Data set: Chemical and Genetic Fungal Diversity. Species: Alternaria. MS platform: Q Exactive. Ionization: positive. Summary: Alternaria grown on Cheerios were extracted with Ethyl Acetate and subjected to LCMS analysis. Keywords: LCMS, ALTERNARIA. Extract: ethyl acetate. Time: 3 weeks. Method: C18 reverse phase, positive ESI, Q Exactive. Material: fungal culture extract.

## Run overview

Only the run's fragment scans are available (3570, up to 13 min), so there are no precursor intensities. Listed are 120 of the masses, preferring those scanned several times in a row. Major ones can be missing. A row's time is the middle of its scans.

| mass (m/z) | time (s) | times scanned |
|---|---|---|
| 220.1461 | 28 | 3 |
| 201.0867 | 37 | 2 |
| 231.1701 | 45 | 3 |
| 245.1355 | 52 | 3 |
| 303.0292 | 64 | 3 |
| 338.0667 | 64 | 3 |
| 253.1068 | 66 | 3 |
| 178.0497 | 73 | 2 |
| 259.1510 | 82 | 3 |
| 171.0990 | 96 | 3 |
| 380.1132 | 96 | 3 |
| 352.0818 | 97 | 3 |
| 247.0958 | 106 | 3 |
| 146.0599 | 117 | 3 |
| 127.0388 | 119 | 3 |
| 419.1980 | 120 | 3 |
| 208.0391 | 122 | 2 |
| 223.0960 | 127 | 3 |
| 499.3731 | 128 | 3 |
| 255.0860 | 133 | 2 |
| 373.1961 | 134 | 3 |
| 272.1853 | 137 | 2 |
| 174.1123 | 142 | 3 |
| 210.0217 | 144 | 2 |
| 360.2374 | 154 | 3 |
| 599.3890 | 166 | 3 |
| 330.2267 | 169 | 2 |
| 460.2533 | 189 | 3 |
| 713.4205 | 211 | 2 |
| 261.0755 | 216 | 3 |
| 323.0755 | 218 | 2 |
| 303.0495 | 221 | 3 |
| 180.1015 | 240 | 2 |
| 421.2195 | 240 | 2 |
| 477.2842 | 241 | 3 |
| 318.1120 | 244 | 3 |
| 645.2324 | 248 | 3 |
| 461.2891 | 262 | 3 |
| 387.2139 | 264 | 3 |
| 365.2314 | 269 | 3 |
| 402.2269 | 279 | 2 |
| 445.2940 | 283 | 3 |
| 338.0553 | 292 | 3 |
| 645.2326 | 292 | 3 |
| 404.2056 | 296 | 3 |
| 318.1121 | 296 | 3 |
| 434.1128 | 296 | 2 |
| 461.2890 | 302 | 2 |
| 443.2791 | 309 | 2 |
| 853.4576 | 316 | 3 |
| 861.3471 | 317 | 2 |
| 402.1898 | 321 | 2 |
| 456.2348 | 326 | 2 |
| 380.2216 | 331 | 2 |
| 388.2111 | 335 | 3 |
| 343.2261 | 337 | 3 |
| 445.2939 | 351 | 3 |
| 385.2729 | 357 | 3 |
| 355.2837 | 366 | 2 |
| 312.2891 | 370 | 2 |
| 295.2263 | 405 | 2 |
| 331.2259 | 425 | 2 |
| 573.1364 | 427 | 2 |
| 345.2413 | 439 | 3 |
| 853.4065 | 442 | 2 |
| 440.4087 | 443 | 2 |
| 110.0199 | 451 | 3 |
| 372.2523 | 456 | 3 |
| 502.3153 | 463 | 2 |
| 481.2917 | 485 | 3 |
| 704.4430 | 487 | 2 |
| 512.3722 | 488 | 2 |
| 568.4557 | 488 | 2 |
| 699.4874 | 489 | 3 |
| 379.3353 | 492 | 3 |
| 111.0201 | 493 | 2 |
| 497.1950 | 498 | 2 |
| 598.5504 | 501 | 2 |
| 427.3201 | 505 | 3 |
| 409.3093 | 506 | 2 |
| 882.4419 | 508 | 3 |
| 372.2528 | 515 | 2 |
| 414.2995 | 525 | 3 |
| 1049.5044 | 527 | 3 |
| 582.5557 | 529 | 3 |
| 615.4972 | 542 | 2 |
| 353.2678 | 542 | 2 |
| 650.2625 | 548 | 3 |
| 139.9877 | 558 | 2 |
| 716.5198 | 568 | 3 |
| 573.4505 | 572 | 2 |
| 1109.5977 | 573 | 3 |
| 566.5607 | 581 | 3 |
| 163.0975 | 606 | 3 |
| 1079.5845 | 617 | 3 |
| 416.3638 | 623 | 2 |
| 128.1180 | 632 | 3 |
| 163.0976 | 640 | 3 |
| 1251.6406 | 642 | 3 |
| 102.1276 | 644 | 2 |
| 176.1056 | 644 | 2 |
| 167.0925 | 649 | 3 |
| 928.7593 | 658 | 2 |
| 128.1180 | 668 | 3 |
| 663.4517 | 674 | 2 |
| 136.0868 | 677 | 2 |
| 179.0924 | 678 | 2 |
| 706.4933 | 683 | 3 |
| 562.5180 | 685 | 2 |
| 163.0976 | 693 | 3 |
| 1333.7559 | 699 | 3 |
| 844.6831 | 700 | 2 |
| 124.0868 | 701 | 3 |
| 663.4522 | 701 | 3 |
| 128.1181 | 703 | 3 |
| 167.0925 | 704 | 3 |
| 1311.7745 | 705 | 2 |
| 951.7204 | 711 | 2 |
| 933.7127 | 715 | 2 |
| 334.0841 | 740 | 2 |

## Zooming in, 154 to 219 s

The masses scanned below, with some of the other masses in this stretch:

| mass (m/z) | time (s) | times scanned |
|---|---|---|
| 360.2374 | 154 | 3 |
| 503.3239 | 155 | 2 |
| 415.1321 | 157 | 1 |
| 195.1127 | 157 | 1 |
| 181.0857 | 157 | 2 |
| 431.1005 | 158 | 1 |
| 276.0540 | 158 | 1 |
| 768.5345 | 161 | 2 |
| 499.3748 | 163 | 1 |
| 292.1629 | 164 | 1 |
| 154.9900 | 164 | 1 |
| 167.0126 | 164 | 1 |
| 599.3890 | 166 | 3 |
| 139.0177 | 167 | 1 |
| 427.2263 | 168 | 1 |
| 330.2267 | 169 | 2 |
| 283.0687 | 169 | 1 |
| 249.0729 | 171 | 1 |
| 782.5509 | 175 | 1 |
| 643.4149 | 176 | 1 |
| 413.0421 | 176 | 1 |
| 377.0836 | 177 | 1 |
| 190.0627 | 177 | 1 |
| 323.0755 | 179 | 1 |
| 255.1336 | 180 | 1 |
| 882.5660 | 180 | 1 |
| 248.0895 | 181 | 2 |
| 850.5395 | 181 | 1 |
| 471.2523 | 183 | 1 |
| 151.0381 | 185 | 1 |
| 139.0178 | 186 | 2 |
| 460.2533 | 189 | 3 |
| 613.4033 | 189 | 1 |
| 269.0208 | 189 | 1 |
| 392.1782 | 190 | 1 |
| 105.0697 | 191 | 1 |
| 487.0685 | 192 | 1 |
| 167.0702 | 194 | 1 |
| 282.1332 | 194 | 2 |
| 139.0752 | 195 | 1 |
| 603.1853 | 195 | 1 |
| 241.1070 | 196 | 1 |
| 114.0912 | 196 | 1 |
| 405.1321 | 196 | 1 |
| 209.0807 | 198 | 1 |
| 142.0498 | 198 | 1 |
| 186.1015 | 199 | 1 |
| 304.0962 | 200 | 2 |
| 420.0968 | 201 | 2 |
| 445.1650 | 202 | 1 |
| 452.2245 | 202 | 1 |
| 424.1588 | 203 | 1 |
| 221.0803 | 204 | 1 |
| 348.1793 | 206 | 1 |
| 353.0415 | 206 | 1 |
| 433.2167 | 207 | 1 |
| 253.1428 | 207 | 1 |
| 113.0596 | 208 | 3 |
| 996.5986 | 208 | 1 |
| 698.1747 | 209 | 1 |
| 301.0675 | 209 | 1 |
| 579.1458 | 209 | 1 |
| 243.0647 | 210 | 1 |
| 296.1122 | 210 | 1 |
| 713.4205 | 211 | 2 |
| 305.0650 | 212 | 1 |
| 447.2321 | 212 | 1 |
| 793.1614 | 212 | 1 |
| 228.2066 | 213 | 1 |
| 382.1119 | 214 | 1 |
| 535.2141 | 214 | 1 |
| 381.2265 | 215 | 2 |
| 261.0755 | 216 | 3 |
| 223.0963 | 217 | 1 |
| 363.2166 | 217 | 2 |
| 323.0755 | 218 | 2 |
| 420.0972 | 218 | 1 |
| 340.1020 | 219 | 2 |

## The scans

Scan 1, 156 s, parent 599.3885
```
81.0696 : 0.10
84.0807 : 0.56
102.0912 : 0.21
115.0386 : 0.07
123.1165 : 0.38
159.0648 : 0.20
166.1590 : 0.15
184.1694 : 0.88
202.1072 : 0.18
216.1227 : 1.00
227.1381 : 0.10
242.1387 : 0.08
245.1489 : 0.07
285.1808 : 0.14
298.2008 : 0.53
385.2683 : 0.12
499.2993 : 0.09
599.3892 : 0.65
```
Tentative composition C31H55N2O9+. Estimated probability 0.67.
Peak formulas, by exact mass: 599.3892 C31H55N2O9+ (precursor); 499.2993 C25H43N2O8+ loss of C6H12O; 385.2683 C20H37N2O5+; 298.2008 C16H28NO4+; 285.1808 C14H25N2O4+; 245.1489 C11H21N2O4+; 242.1387 C12H20NO4+; 227.1381 C11H19N2O3+; 216.1227 C10H18NO4+; 202.1072 C9H16NO4+; 184.1694 C11H22NO+; 166.1590 C11H20N+; 159.0648 C7H11O4+; 123.1165 C9H15+; 115.0386 C5H7O3+; 102.0912 C5H12NO+; 84.0807 C5H10N+; 81.0696 C6H9+

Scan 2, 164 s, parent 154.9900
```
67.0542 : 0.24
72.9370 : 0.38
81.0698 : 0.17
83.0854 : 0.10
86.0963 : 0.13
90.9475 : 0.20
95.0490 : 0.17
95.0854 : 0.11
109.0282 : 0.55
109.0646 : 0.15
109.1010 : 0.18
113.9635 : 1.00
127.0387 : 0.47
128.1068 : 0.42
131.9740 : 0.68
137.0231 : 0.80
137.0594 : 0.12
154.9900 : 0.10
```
Likely iron adduct ion: FeC4H7N2O+. Estimated probability 0.93.

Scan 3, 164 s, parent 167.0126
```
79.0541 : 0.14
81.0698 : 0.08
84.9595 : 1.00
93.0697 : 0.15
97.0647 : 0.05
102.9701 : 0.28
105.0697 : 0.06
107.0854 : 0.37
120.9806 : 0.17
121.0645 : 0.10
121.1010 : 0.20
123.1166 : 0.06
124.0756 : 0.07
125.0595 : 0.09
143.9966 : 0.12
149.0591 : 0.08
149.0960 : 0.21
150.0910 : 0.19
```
Likely calcium adduct ion: CaC5H7N2O2+. A better scan would help confirm this. Estimated probability 0.87.

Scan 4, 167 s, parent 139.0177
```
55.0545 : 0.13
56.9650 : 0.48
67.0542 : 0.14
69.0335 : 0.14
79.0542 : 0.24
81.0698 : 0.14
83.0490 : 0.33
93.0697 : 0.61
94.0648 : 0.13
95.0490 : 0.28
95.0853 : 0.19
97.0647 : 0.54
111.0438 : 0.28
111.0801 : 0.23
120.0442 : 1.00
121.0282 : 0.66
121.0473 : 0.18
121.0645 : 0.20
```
By mass alone: 55.0545 C4H7+.

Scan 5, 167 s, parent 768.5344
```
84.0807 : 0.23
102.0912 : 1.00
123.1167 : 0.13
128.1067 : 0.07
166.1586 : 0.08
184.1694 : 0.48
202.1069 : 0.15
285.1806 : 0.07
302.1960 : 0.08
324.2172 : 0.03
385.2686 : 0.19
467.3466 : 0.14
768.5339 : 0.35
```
By mass alone: 166.1586 C11H20N+, 128.1067 C7H14NO+, 123.1167 C9H15+, 102.0912 C5H12NO+, 84.0807 C5H10N+.

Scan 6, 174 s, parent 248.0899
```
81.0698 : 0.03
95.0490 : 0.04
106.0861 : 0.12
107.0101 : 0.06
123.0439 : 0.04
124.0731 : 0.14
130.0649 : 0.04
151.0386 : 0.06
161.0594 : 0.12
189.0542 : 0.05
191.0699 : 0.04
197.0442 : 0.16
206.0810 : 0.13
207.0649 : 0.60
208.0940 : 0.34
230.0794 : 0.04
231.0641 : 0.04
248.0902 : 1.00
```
Tentative composition C11H15NNaO4+. A better scan would help confirm this. Estimated probability 0.68.
Peak formulas, by exact mass: 248.0902 C11H15NNaO4+ (precursor); 230.0794 C11H13NNaO3+ loss of H2O; 207.0649 C11H11O4+; 206.0810 C11H12NO3+; 191.0699 C11H11O3+; 189.0542 C11H9O3+; 161.0594 C10H9O2+; 151.0386 C8H7O3+ loss of C3H8NNaO; 130.0649 C9H8N+; 124.0731 C5H11NNaO+ loss of C6H4O3; 123.0439 C7H7O2+ loss of C4H8NNaO2; 107.0101 C4H4NaO2+ loss of C7H11NO2; 106.0861 C4H12NO2+ loss of C7H3NaO2; 95.0490 C6H7O+ loss of C5H8NNaO3; 81.0698 C6H9+ loss of C5H6NNaO4
Candidates for C11H15NO4 [M+Na]+, with the chance of each: 16% Etilevodopa, CCOC(=O)C(N)Cc1ccc(O)c(O)c1; 84% something else

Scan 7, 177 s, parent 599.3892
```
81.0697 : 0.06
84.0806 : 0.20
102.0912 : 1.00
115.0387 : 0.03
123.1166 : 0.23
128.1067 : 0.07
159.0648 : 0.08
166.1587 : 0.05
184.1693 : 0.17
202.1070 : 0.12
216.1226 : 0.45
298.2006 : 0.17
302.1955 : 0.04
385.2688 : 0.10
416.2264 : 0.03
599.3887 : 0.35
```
Formula candidates: C31H55N2O9+, score 0.66. If C31H55N2O9+: fragment formulas: 385.2688 C20H37N2O5+, 302.1955 C15H28NO5+, 298.2006 C16H28NO4+, 216.1226 C10H18NO4+, 202.1070 C9H16NO4+, 184.1693 C11H22NO+, 166.1587 C11H20N+, 159.0648 C7H11O4+, 128.1067 C7H14NO+, 123.1166 C9H15+, 102.0912 C5H12NO+, 84.0806 C5H10N+, 81.0697 C6H9+.

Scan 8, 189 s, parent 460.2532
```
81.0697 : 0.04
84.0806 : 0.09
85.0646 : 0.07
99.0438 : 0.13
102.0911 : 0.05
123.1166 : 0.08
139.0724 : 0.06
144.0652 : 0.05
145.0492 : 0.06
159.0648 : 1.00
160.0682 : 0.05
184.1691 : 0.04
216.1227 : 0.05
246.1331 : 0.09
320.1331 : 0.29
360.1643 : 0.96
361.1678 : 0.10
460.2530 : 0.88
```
C22H38NO9+; most likely C22H37NO9 as [M+H]+. No structure assigned. Estimated probability 0.80.
Peak formulas, by exact mass: 460.2530 C22H38NO9+ (precursor); 360.1643 C16H26NO8+ loss of C6H12O; 320.1331 C13H22NO8+ loss of C9H16O; 246.1331 C11H20NO5+; 216.1227 C10H18NO4+; 184.1691 C11H22NO+; 159.0648 C7H11O4+; 145.0492 C6H9O4+; 144.0652 C6H10NO3+; 123.1166 C9H15+; 102.0911 C5H12NO+; 99.0438 C5H7O2+; 85.0646 C5H9O+; 84.0806 C5H10N+
Candidates for C22H37NO9 [M+H]+, with the chance of each: 18% COC(=O)CCC(=O)OCCOC(=O)CCC(=O)OCCN1C(C)(C)CC(O)CC1(C)C (in silico); 82% something else

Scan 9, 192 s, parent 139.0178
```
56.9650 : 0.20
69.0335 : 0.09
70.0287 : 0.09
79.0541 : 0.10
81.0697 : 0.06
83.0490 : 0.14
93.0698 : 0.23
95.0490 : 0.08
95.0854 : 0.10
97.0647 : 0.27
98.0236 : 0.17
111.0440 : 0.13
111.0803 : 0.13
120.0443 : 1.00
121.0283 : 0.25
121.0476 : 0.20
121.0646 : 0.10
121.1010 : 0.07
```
No confident match or formula.

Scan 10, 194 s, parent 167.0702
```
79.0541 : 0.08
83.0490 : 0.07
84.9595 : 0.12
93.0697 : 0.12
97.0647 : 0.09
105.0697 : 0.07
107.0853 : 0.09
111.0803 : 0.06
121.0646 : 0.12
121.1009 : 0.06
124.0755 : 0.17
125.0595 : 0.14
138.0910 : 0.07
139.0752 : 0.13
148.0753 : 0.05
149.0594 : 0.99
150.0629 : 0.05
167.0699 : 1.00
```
Ion formula C9H11O3+; adduct and structure open. Estimated probability 1.00.
Peak formulas, by exact mass: 167.0699 C9H11O3+ (precursor); 149.0594 C9H9O2+ loss of H2O; 139.0752 C8H11O2+ loss of CO; 125.0595 C7H9O2+ loss of C2H2O; 121.0646 C8H9O+ loss of CH2O2; 111.0803 C7H11O+ loss of C2O2; 105.0697 C8H9+ loss of CH2O3; 97.0647 C6H9O+ loss of C3H2O2; 93.0697 C7H9+ loss of C2H2O3; 83.0490 C5H7O+ loss of C4H4O2; 79.0541 C6H7+ loss of C3H4O3

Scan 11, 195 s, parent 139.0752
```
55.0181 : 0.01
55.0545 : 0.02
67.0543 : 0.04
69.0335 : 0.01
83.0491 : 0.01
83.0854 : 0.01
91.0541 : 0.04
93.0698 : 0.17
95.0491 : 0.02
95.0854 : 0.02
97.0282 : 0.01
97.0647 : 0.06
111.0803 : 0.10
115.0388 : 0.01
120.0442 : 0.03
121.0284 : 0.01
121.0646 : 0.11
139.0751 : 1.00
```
Ion formula C8H11O2+; adduct and structure open. Estimated probability 1.00.
Peak formulas, by exact mass: 139.0751 C8H11O2+ (precursor); 121.0646 C8H9O+ loss of H2O; 111.0803 C7H11O+ loss of CO; 97.0647 C6H9O+ loss of C2H2O; 97.0282 C5H5O2+ loss of C3H6; 95.0854 C7H11+ loss of CO2; 95.0491 C6H7O+ loss of C2H4O; 93.0698 C7H9+ loss of CH2O2; 91.0541 C7H7+ loss of CH4O2; 83.0854 C6H11+ loss of C2O2; 83.0491 C5H7O+ loss of C3H4O; 69.0335 C4H5O+ loss of C4H6O; 67.0543 C5H7+ loss of C3H4O2; 55.0545 C4H7+ loss of C4H4O2; 55.0181 C3H3O+ loss of C5H8O

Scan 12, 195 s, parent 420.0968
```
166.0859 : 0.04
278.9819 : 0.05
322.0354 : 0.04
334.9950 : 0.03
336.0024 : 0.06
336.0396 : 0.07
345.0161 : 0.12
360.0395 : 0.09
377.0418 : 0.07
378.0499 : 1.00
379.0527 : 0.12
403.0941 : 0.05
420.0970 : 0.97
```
Likely iron adduct ion: FeC18H24N2O6+. Estimated probability 0.83.

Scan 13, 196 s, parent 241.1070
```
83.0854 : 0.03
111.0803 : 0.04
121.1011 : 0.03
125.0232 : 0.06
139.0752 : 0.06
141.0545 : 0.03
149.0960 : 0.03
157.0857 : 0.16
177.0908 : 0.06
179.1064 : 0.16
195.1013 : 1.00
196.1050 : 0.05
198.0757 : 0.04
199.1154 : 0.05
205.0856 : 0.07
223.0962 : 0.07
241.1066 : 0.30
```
C12H17O5+; most likely C12H16O5 as [M+H]+. No structure assigned. Estimated probability 0.99.
Peak formulas, by exact mass: 241.1066 C12H17O5+ (precursor); 223.0962 C12H15O4+ loss of H2O; 205.0856 C12H13O3+ loss of 2 H2O; 195.1013 C11H15O3+ loss of CH2O2; 179.1064 C11H15O2+ loss of CH2O3; 177.0908 C11H13O2+ loss of CH2O2 + H2O; 157.0857 C8H13O3+ loss of C4H4O2; 139.0752 C8H11O2+ loss of C4H6O3; 125.0232 C6H5O3+ loss of C6H12O2

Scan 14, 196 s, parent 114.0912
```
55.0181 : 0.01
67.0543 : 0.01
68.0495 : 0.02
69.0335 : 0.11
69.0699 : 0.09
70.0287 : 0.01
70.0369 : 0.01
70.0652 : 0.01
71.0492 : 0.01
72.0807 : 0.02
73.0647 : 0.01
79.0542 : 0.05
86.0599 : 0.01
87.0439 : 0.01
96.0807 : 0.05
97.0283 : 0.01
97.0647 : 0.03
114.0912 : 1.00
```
Ion formula C6H12NO+; adduct and structure open. Estimated probability 1.00.
Peak formulas, by exact mass: 114.0912 C6H12NO+ (precursor); 97.0647 C6H9O+ loss of NH3; 96.0807 C6H10N+ loss of H2O; 86.0599 C4H8NO+ loss of C2H4; 79.0542 C6H7+ loss of H2O + NH3; 73.0647 C4H9O+ loss of C2H3N; 72.0807 C4H10N+ loss of C2H2O; 71.0492 C4H7O+ loss of C2H5N; 70.0652 C4H8N+ loss of C2H4O; 70.0287 C3H4NO+ loss of C3H8; 69.0699 C5H9+ loss of CH3NO; 69.0335 C4H5O+ loss of C2H7N; 68.0495 C4H6N+ loss of C2H6O; 67.0543 C5H7+ loss of CH5NO; 55.0181 C3H3O+ loss of C3H9N

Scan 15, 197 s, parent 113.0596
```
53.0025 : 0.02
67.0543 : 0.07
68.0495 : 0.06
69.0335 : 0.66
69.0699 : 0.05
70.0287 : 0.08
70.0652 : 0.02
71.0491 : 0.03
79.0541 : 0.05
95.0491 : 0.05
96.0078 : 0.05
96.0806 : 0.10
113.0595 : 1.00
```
[M+H-H2O]+ of C6H10O3; best candidate, uncertain: (Hydroxyethyl)methacrylate, C=C(C)C(=O)OCCO. Estimated probability 0.67.
Peak formulas, by exact mass: 113.0595 C6H9O2+ (precursor); 95.0491 C6H7O+ loss of H2O; 71.0491 C4H7O+ loss of C2H2O; 69.0699 C5H9+ loss of CO2; 69.0335 C4H5O+ loss of C2H4O; 67.0543 C5H7+ loss of CH2O2
Candidates for C6H10O3 [M+H-H2O]+, with the chance of each: 67% (Hydroxyethyl)methacrylate, C=C(C)C(=O)OCCO; 33% something else

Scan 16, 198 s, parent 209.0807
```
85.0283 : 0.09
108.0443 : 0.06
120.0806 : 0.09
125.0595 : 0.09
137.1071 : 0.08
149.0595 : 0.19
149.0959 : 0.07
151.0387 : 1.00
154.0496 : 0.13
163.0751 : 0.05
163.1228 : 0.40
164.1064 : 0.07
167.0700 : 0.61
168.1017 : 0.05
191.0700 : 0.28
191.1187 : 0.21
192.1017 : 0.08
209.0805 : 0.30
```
C11H13O4+; most likely C11H12O4 as [M+H]+. No structure assigned. Estimated probability 0.94.
Peak formulas, by exact mass: 209.0805 C11H13O4+ (precursor); 191.0700 C11H11O3+ loss of H2O; 167.0700 C9H11O3+ loss of C2H2O; 163.0751 C10H11O2+ loss of CH2O2; 151.0387 C8H7O3+ loss of C3H6O; 149.0595 C9H9O2+ loss of C2H4O2; 125.0595 C7H9O2+ loss of C4H4O2; 85.0283 C4H5O2+ loss of C7H8O2

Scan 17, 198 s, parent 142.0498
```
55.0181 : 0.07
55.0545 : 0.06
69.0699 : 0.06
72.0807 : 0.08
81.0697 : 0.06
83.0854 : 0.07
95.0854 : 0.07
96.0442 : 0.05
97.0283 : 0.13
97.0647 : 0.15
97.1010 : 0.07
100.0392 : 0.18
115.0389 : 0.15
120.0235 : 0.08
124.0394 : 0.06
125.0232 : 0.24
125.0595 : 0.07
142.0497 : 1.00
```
Ion formula C6H8NO3+; adduct and structure open. Estimated probability 0.99.
Peak formulas, by exact mass: 142.0497 C6H8NO3+ (precursor); 125.0232 C6H5O3+ loss of NH3; 124.0394 C6H6NO2+ loss of H2O; 115.0389 C5H7O3+ loss of HCN; 100.0392 C4H6NO2+ loss of C2H2O; 97.0283 C5H5O2+ loss of CH3NO; 96.0442 C5H6NO+ loss of CH2O2; 55.0545 C4H7+ loss of C2HNO3; 55.0181 C3H3O+ loss of C3H5NO2

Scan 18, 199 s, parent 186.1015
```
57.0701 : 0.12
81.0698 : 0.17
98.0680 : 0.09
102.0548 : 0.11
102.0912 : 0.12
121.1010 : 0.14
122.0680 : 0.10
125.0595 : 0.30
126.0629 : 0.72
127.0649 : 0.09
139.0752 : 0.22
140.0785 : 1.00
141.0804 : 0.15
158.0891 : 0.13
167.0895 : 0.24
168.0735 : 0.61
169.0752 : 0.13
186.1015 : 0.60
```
By mass alone: 139.0752 C8H11O2+, 125.0595 C7H9O2+, 121.1010 C9H13+, 81.0698 C6H9+, 57.0701 C4H9+.

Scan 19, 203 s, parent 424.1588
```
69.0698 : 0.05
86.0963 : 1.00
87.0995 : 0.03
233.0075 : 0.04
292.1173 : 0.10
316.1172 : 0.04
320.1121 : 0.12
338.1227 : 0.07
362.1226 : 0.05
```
C20H26NO9+; most likely C20H25NO9 as [M+H]+. No structure assigned. Estimated probability 0.95.
Peak formulas, by exact mass: 362.1226 C18H20NO7+ loss of C2H6O2; 338.1227 C16H20NO7+ loss of C4H6O2; 320.1121 C16H18NO6+ loss of C4H8O3; 292.1173 C15H18NO5+ loss of C5H8O4; 86.0963 C5H12N+; 69.0698 C5H9+

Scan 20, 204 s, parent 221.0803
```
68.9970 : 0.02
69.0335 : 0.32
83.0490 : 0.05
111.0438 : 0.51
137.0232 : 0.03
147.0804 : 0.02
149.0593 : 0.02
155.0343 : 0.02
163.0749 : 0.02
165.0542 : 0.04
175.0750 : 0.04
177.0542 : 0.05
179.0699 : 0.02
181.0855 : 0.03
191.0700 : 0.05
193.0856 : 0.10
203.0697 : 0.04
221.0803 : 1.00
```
Ion formula C12H13O4+; adduct and structure open. Estimated probability 0.99.
Peak formulas, by exact mass: 221.0803 C12H13O4+ (precursor); 203.0697 C12H11O3+ loss of H2O; 193.0856 C11H13O3+ loss of CO; 191.0700 C11H11O3+ loss of CH2O; 179.0699 C10H11O3+ loss of C2H2O; 177.0542 C10H9O3+ loss of C2H4O; 175.0750 C11H11O2+ loss of CH2O2; 165.0542 C9H9O3+ loss of C3H4O; 137.0232 C7H5O3+ loss of C5H8O; 111.0438 C6H7O2+ loss of C6H6O2; 83.0490 C5H7O+ loss of C7H6O3; 69.0335 C4H5O+ loss of C8H8O3

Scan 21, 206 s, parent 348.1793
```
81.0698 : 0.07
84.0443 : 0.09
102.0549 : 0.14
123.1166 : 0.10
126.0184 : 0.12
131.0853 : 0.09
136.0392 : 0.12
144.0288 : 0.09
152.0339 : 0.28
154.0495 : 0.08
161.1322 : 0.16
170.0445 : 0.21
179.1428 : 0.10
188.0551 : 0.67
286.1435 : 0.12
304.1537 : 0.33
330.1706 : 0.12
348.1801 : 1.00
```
C19H26NO5+; most likely C19H25NO5 as [M+H]+. No structure assigned. Estimated probability 0.95.
Peak formulas, by exact mass: 348.1801 C19H26NO5+ (precursor); 330.1706 C19H24NO4+ loss of H2O; 304.1537 C17H22NO4+ loss of C2H4O; 286.1435 C17H20NO3+ loss of C2H6O2; 188.0551 C7H10NO5+ loss of C12H16; 179.1428 C12H19O+ loss of C7H7NO4; 170.0445 C7H8NO4+ loss of C12H18O; 161.1322 C12H17+ loss of C7H9NO5; 154.0495 C7H8NO3+ loss of C12H18O2; 152.0339 C7H6NO3+ loss of C12H20O2; 144.0288 C5H6NO4+; 136.0392 C7H6NO2+; 131.0853 C10H11+; 126.0184 C5H4NO3+; 123.1166 C9H15+; 102.0549 C4H8NO2+; 84.0443 C4H6NO+; 81.0698 C6H9+

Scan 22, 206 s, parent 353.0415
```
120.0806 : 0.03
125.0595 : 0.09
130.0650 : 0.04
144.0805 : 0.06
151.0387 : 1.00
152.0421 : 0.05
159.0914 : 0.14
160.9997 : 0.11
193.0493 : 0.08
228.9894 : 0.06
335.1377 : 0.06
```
C16H14ClO7+; most likely C16H13ClO7 as [M+H]+. No structure assigned. Estimated probability 0.93.
Peak formulas, by exact mass: 228.9894 C9H6ClO5+ loss of C7H8O2; 193.0493 C10H9O4+ loss of C6H5ClO3; 160.9997 C6H6ClO3+ loss of C10H8O4; 151.0387 C8H7O3+; 125.0595 C7H9O2+

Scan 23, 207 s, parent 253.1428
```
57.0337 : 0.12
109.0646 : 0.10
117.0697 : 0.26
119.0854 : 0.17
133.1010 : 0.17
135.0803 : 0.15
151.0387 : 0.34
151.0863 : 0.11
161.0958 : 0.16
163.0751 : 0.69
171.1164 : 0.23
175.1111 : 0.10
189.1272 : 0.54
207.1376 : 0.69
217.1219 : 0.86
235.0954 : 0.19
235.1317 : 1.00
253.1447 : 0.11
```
C14H21O4+; most likely C14H20O4 as [M+H]+. No structure assigned. Estimated probability 0.96.
Peak formulas, by exact mass: 253.1447 C14H21O4+ (precursor); 235.1317 C14H19O3+ loss of H2O; 217.1219 C14H17O2+ loss of 2 H2O; 207.1376 C13H19O2+ loss of CH2O2; 189.1272 C13H17O+ loss of CH2O2 + H2O; 175.1111 C12H15O+ loss of C2H6O3; 171.1164 C13H15+; 163.0751 C10H11O2+ loss of C4H10O2; 161.0958 C11H13O+ loss of C3H8O3; 151.0387 C8H7O3+ loss of C6H14O; 135.0803 C9H11O+ loss of C5H10O3; 133.1010 C10H13+ loss of C4H8O4; 119.0854 C9H11+ loss of C5H10O4; 117.0697 C9H9+ loss of C5H12O4; 109.0646 C7H9O+ loss of C7H12O3; 57.0337 C3H5O+ loss of C11H16O3

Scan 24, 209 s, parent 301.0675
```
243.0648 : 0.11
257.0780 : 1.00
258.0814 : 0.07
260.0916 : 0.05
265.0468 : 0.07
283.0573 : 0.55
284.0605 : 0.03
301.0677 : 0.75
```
C14H14NaO6+; most likely C14H14O6 as [M+Na]+. No structure assigned. Estimated probability 0.97.
Peak formulas, by exact mass: 301.0677 C14H14NaO6+ (precursor); 283.0573 C14H12NaO5+ loss of H2O; 257.0780 C13H14NaO4+ loss of CO2; 243.0648 C14H11O4+
Candidates for C14H14O6 [M+Na]+, with the chance of each: 12% Alternarienonic acid, COc1cc(O)c(C(=O)O)c(C2=C(C)CC(O)C2=O)c1; 3% COc1cc(O)c2c(c1)C(C(=O)O)=C(C)CC(O)C2=O; 85% something else

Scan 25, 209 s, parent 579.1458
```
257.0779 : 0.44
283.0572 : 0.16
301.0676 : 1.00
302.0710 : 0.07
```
Appears at about the same time as scan 24, and together they fit one molecule, C14H14O6, as [M+Na]+ there and [2M+Na]+ here. That would make the ion C28H28NaO12+.
Peak formulas, by exact mass: 301.0676 C14H14NaO6+; 283.0572 C14H12NaO5+; 257.0779 C13H14NaO4+

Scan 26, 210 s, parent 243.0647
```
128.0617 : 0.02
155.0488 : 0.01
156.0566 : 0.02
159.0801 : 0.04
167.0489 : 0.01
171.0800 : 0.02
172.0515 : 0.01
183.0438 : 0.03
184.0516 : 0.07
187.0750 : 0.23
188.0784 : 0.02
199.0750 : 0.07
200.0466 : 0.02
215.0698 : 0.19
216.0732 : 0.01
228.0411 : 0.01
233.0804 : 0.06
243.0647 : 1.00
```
Ion formula C14H11O4+; adduct and structure open. Estimated probability 1.00.
Peak formulas, by exact mass: 243.0647 C14H11O4+ (precursor); 215.0698 C13H11O3+ loss of CO; 199.0750 C13H11O2+ loss of CO2; 187.0750 C12H11O2+ loss of C2O2; 184.0516 C12H8O2+•; 183.0438 C12H7O2+ loss of C2H4O2; 171.0800 C12H11O+ loss of C2O3; 167.0489 C12H7O+ loss of C2H4O3; 159.0801 C11H11O+ loss of C3O3; 155.0488 C11H7O+ loss of C3H4O3

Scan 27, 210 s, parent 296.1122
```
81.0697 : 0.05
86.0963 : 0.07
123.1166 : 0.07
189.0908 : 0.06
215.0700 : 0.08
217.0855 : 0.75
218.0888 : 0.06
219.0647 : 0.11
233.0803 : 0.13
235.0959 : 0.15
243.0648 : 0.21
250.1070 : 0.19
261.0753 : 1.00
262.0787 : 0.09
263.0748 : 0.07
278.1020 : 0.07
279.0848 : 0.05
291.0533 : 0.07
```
Elutes with scan 24, and the two masses fit one molecule, C14H14O6, as [M+Na]+ there and [M+NH4]+ here. That would make the ion C14H18NO6+.
Peak formulas, by exact mass: 278.1020 C14H16NO5+ loss of H2O; 261.0753 C14H13O5+ loss of H2O + NH3; 250.1070 C13H16NO4+ loss of CH2O2; 243.0648 C14H11O4+ loss of 2 H2O + NH3; 235.0959 C13H15O4+ loss of CH3NO2; 233.0803 C13H13O4+ loss of CH5NO2; 219.0647 C12H11O4+ loss of C2H7NO2; 217.0855 C13H13O3+ loss of CH5NO3; 215.0700 C13H11O3+; 189.0908 C12H13O2+ loss of C2H5NO4; 123.1166 C9H15+ loss of C5H3NO6; 81.0697 C6H9+

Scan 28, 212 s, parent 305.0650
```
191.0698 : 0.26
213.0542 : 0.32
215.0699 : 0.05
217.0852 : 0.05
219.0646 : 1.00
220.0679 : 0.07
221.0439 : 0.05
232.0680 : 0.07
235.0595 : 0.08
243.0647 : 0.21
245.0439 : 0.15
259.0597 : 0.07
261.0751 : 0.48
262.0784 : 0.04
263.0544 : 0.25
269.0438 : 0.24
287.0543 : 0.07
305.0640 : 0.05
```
Ion formula C15H13O7+; adduct and structure open. Estimated probability 1.00.
Peak formulas, by exact mass: 305.0640 C15H13O7+ (precursor); 287.0543 C15H11O6+ loss of H2O; 269.0438 C15H9O5+ loss of 2 H2O; 263.0544 C13H11O6+ loss of C2H2O; 261.0751 C14H13O5+ loss of CO2; 259.0597 C14H11O5+ loss of CH2O2; 245.0439 C13H9O5+ loss of C2H4O2; 243.0647 C14H11O4+ loss of CH2O3; 235.0595 C12H11O5+ loss of C3H2O2; 221.0439 C11H9O5+ loss of C4H4O2; 219.0646 C12H11O4+ loss of C3H2O3; 217.0852 C13H13O3+ loss of C2O4; 215.0699 C13H11O3+ loss of C2H2O4; 213.0542 C13H9O3+ loss of C2H4O4; 191.0698 C11H11O3+ loss of C4H2O4

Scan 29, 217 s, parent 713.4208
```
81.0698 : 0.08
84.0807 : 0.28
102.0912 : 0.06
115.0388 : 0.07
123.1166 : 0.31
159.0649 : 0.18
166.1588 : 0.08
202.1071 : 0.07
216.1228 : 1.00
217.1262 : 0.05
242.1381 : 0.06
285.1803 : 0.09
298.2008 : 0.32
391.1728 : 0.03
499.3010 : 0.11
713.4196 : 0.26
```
Tentative composition C36H61N2O12+. Estimated probability 0.67.
Peak formulas, by exact mass: 713.4196 C36H61N2O12+ (precursor); 499.3010 C25H43N2O8+; 298.2008 C16H28NO4+; 285.1803 C14H25N2O4+; 242.1381 C12H20NO4+; 216.1228 C10H18NO4+; 202.1071 C9H16NO4+; 166.1588 C11H20N+; 159.0649 C7H11O4+; 123.1166 C9H15+; 115.0388 C5H7O3+; 102.0912 C5H12NO+; 84.0807 C5H10N+; 81.0698 C6H9+

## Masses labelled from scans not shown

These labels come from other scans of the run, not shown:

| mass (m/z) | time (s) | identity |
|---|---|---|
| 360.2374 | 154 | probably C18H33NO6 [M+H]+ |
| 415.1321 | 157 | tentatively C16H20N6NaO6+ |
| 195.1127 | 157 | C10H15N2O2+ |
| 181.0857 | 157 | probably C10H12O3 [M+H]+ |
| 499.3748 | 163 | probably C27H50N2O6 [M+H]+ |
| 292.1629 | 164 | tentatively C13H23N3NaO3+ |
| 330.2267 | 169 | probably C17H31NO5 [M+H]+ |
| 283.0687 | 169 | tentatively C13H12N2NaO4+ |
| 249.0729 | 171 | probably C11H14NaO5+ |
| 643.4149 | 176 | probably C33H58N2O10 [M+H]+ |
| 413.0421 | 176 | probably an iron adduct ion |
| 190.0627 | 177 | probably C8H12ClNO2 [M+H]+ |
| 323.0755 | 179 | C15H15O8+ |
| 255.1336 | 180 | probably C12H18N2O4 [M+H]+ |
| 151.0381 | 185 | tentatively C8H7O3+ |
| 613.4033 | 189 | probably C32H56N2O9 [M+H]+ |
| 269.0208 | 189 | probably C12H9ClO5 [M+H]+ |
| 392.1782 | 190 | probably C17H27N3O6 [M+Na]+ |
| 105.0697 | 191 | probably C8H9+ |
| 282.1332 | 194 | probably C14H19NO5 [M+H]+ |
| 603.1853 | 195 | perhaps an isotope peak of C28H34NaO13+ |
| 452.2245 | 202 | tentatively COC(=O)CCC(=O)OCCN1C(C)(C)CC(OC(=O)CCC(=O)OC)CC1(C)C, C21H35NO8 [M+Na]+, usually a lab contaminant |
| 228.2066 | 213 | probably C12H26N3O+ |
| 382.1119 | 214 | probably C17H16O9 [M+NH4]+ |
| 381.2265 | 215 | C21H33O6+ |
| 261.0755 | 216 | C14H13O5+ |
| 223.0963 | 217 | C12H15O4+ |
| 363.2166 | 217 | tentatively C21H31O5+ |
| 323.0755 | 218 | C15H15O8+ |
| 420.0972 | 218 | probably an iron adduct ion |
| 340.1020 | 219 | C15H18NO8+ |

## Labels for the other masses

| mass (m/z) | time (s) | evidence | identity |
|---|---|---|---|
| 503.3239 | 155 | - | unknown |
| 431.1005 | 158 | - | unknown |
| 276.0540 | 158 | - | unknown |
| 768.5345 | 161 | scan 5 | unknown |
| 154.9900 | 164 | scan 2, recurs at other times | probably an iron adduct ion (perhaps background, or a peak's tail) |
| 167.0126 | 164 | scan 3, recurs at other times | probably a calcium adduct ion (perhaps background, or a peak's tail) |
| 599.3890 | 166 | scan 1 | tentatively C31H55N2O9+ |
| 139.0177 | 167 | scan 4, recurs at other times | unknown (perhaps background, or a peak's tail) |
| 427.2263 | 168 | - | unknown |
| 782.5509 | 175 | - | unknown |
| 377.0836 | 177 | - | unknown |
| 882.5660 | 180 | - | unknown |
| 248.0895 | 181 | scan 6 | tentatively C11H15NNaO4+ |
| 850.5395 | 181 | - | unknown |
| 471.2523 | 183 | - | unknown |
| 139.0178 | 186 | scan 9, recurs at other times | unknown (perhaps background, or a peak's tail) |
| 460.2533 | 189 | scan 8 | probably C22H37NO9 [M+H]+ |
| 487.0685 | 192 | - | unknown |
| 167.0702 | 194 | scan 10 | C9H11O3+ |
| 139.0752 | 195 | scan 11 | C8H11O2+ |
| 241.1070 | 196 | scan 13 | probably C12H16O5 [M+H]+ |
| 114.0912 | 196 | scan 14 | C6H12NO+ |
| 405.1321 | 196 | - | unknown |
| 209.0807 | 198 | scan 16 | probably C11H12O4 [M+H]+ |
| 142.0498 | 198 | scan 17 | C6H8NO3+ |
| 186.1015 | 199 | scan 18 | unknown |
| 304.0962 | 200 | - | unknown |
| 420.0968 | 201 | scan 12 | probably an iron adduct ion |
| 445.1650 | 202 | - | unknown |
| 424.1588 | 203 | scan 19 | probably C20H25NO9 [M+H]+ |
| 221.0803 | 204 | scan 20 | C12H13O4+ |
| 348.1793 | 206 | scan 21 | probably C19H25NO5 [M+H]+ |
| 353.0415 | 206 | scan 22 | probably C16H13ClO7 [M+H]+ |
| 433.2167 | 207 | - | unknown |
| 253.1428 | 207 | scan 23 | probably C14H20O4 [M+H]+ |
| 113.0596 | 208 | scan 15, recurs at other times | tentatively (Hydroxyethyl)methacrylate, C6H10O3 [M+H-H2O]+, usually a lab contaminant (perhaps background, or a peak's tail) |
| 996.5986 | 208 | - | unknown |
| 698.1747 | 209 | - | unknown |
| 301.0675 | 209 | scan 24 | probably C14H14O6 [M+Na]+ |
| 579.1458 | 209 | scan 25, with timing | probably [2M+Na]+ of the molecule that gives 301.0675 (C14H14O6) |
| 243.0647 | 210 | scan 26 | C14H11O4+ |
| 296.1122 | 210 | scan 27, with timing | probably [M+NH4]+ of the molecule that gives 301.0675 (C14H14O6) |
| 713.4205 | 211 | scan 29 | tentatively C36H61N2O12+ |
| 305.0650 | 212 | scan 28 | C15H13O7+ |
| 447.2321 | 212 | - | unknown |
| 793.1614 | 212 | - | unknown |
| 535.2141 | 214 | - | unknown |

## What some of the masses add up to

- At 209 s, 3 masses probably come from one molecule, C14H14O6: 301.0675 [M+Na]+, 296.1122 [M+NH4]+ and 579.1458 [2M+Na]+.